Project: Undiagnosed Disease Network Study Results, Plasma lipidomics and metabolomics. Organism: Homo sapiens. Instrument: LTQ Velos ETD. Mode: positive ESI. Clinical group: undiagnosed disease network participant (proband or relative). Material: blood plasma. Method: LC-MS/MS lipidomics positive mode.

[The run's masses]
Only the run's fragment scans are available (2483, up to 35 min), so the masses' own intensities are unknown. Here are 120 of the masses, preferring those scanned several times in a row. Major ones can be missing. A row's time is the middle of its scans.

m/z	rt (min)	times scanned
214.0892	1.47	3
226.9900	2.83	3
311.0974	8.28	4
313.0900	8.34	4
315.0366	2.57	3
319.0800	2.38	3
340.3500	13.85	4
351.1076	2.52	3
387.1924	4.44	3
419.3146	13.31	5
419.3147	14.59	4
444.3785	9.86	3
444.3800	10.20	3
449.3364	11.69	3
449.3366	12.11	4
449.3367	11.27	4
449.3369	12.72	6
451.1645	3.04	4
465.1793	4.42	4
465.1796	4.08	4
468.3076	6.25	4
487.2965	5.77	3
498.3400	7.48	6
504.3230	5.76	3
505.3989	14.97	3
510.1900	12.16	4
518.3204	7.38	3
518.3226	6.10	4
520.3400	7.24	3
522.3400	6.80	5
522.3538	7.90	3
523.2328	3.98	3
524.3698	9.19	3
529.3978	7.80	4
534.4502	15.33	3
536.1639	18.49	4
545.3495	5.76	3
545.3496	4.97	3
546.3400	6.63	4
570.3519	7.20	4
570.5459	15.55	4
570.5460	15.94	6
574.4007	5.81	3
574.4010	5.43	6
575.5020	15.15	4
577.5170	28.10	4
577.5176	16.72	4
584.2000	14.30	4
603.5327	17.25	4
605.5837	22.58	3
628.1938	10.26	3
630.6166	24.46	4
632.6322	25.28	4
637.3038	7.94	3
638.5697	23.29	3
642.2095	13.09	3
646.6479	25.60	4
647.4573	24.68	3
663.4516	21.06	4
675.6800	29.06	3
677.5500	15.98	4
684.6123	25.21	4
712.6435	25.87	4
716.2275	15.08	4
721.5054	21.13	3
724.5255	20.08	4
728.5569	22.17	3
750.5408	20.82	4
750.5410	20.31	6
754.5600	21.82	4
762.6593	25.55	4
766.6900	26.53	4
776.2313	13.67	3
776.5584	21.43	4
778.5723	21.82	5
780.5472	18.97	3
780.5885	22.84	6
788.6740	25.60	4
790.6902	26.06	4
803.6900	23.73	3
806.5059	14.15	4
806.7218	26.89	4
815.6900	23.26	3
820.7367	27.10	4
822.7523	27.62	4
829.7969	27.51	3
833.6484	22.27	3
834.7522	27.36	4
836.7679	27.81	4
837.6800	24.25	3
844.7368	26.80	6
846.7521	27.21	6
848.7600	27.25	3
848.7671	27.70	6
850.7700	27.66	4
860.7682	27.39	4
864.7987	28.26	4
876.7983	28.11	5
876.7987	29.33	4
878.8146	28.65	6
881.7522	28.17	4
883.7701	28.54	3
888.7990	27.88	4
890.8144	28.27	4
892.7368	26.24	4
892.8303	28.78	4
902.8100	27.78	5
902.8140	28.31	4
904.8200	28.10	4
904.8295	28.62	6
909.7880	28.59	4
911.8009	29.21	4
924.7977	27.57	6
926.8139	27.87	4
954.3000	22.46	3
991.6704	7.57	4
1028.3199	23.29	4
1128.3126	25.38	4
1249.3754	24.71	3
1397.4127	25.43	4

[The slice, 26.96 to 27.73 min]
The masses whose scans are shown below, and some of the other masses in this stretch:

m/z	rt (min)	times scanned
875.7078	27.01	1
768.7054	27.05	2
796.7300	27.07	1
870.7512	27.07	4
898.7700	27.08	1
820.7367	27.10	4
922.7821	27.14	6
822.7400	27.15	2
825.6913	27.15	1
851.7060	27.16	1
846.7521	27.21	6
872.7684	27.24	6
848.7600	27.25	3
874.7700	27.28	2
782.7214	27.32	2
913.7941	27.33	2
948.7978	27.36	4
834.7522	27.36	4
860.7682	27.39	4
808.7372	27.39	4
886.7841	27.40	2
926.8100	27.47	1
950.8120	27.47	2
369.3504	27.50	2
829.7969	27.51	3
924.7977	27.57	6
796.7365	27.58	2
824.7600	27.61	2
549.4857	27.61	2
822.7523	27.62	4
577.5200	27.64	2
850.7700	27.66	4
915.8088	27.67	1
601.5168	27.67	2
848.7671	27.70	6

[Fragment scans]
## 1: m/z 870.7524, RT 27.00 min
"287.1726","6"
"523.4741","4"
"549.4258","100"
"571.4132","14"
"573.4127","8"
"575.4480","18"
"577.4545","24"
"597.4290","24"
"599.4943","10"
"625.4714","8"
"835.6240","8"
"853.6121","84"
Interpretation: Composition C55H100NO6+; not identified further. A better scan would help confirm this. Much of the strong signal is not assigned to this ion.

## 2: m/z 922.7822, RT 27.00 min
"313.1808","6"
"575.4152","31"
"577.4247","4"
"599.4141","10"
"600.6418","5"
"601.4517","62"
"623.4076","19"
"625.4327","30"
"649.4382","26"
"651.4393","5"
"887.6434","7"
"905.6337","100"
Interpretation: Composition C59H104NO6+; not identified further. A better scan would help confirm this. Much of the strong signal is not assigned to this ion.

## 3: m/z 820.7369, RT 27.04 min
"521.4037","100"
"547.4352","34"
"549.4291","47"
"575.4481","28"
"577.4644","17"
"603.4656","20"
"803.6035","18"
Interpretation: Composition C51H98NO6+; not identified further. A better scan would help confirm this. Much of the strong signal is not assigned to this ion.

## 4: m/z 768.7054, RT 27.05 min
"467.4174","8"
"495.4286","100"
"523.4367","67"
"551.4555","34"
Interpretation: Composition C47H94NO6+; not identified further. Much of the strong signal is not assigned to this ion.

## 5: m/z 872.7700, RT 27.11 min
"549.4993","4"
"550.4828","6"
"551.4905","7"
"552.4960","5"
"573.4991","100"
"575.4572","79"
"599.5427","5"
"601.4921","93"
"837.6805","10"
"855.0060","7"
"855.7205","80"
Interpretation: Tentative composition C55H102NO6+. Much of the strong signal is not assigned to this ion.

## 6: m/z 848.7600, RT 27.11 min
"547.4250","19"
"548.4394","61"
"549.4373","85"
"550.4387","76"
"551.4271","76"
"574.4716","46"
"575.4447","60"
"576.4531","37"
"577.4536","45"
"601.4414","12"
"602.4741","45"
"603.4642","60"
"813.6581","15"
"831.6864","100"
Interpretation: Tentative composition C53H100NO6+. What was isolated is the M+2 isotope of that ion.

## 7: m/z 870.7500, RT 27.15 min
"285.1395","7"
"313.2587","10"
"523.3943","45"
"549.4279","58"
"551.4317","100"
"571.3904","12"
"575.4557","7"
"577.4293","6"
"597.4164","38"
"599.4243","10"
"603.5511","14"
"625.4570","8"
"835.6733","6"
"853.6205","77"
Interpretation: Composition C55H100NO6+; not identified further. A better scan would help confirm this. Much of the strong signal is not assigned to this ion.

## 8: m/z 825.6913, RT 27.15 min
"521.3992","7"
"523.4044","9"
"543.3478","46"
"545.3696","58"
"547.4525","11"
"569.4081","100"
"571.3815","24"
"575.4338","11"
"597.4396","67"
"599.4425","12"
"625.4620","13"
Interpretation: Composition C51H94NaO6+; not identified further. A better scan would help confirm this. Much of the strong signal is not assigned to this ion.

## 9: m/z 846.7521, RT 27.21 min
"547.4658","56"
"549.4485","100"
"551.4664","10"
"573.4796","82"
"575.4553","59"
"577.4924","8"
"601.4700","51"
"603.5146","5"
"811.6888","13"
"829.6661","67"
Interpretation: Tentative composition C53H100NO6+. A better scan would help confirm this.

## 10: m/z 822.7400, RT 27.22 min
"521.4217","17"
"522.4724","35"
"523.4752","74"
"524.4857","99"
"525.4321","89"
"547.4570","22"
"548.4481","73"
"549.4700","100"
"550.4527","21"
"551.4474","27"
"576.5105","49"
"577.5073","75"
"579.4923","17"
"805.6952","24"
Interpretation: Tentative composition C51H98NO6+. What was isolated is the M+2 isotope of that ion.

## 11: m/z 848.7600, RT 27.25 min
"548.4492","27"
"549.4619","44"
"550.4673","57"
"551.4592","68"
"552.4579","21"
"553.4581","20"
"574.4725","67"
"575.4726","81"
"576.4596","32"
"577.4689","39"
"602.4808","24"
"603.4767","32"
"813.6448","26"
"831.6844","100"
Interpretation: Tentative composition C53H100NO6+. What was isolated is the M+2 isotope of that ion.

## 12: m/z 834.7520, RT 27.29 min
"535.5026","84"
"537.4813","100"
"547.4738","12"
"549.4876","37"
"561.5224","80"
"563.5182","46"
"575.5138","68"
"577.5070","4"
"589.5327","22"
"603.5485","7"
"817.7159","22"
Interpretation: Composition C52H100NO6+; not identified further. A better scan would help confirm this.

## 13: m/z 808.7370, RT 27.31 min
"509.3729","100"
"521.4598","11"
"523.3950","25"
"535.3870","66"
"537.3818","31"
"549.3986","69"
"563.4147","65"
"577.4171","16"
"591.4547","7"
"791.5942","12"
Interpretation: Tentative composition C50H98NO6+. Much of the strong signal is not assigned to this ion.

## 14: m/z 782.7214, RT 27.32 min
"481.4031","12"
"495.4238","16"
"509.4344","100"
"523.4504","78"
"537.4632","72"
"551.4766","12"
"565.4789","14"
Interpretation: Tentative composition C48H96NO6+. Much of the strong signal is not assigned to this ion.

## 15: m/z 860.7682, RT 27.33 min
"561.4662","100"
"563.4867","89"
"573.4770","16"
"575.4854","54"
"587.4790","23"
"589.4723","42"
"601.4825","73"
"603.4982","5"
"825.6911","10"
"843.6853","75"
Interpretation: Composition C54H102NO6+; not identified further. Much of the strong signal is not assigned to this ion.

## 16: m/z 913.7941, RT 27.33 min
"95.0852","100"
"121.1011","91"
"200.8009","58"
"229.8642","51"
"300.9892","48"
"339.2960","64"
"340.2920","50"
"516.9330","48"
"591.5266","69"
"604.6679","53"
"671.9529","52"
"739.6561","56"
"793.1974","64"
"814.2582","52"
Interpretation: Tentative composition C57H105N2O6+. Another ion of the same compound would help confirm this.

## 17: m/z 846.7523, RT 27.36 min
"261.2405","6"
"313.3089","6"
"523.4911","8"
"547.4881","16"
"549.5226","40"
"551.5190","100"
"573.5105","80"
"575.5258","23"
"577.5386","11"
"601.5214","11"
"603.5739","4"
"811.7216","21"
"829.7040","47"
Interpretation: Composition C53H100NO6+; not identified further. A better scan would help confirm this.

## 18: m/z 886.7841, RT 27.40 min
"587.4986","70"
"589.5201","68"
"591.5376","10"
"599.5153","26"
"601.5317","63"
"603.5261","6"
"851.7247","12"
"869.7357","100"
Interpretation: Composition C56H104NO6+; not identified further. A better scan would help confirm this.

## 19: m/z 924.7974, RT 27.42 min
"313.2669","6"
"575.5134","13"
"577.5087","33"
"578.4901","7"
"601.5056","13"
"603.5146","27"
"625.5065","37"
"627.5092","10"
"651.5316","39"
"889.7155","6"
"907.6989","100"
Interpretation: Tentative composition C59H106NO6+. Much of the strong signal is not assigned to this ion.

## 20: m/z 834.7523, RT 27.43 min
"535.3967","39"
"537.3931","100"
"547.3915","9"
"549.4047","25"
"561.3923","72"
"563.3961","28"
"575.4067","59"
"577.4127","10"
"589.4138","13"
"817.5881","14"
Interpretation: Composition C52H100NO6+; not identified further. A better scan would help confirm this. Much of the strong signal is not assigned to this ion.

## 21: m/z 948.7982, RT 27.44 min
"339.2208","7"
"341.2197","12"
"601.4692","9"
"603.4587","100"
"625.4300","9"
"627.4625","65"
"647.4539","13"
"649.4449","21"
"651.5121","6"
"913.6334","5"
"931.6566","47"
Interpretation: Tentative composition C61H106NO6+.

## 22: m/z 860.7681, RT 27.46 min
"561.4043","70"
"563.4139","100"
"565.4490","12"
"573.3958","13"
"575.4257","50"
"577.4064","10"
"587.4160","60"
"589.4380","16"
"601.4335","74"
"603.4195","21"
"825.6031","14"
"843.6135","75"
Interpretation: Tentative composition C54H102NO6+. A better scan would help confirm this. Much of the strong signal is not assigned to this ion.

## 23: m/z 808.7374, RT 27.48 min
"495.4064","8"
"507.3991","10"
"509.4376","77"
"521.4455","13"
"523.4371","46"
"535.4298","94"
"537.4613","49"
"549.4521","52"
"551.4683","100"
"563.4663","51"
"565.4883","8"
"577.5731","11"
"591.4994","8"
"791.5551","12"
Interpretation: Tentative composition C50H98NO6+. Much of the strong signal is not assigned to this ion.

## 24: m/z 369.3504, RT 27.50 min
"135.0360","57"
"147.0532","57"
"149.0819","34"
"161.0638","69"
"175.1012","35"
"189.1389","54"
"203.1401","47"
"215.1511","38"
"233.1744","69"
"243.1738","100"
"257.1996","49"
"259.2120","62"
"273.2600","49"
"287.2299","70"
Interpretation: Composition C27H45+; not identified further. A better scan would help confirm this. Much of the strong signal is not assigned to this ion.

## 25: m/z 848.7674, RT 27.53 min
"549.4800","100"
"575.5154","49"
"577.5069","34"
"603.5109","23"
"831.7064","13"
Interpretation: Composition C53H102NO6+; not identified further.

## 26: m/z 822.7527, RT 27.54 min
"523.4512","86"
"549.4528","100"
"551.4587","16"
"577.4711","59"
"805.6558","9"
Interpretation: Tentative composition C51H100NO6+. Much of the strong signal is not assigned to this ion.

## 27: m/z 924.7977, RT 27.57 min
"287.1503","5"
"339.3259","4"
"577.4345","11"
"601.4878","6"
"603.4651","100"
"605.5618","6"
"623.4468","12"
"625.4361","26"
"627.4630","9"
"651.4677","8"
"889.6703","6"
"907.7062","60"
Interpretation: Composition C59H106NO6+; not identified further. A better scan would help confirm this.

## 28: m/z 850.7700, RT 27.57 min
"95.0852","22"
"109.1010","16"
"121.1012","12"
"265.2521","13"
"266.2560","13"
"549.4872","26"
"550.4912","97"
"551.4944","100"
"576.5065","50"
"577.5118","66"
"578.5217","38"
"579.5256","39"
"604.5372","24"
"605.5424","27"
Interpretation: Low-mass fragments fit 121.1012 C9H13+, 109.1010 C8H13+, 95.0852 C7H11+.

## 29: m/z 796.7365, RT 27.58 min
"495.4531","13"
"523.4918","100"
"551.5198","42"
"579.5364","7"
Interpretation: Tentative composition C49H98NO6+.

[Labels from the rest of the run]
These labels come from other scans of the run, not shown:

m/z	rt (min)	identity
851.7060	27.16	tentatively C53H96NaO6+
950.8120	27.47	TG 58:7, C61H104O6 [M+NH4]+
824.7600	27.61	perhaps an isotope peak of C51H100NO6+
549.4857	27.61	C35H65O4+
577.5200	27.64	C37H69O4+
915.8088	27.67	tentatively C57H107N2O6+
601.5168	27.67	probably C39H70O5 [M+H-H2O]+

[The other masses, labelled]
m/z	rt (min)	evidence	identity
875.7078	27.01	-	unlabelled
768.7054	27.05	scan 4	probably C47H94NO6+ (the spectrum may be mixed)
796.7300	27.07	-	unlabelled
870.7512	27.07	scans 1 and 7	probably C55H100NO6+ (the spectrum may be mixed)
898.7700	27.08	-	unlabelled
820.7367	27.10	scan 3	probably C51H98NO6+ (the spectrum may be mixed)
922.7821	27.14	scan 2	probably C59H104NO6+ (the spectrum may be mixed)
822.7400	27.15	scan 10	perhaps an isotope peak of C51H98NO6+
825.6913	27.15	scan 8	probably C51H94NaO6+ (the spectrum may be mixed)
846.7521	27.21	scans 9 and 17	tentatively C53H100NO6+
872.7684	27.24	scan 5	tentatively C55H102NO6+ (the spectrum may be mixed)
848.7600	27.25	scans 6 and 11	perhaps an isotope peak of C53H100NO6+
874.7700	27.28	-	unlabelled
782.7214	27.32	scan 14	tentatively C48H96NO6+ (the spectrum may be mixed)
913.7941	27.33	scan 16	tentatively C57H105N2O6+
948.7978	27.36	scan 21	tentatively C61H106NO6+
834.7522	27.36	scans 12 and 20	probably C52H100NO6+
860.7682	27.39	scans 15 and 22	probably C54H102NO6+ (the spectrum may be mixed)
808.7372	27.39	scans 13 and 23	tentatively C50H98NO6+ (the spectrum may be mixed)
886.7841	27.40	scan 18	probably C56H104NO6+
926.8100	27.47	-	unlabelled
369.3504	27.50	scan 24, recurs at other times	probably C27H45+ (the spectrum may be mixed) (perhaps background, or a peak's tail)
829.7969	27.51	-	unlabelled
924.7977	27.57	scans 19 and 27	tentatively C59H106NO6+ (the spectrum may be mixed)
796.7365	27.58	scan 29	tentatively C49H98NO6+
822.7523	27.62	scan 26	tentatively C51H100NO6+ (the spectrum may be mixed)
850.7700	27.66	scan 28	unlabelled
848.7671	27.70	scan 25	probably C53H102NO6+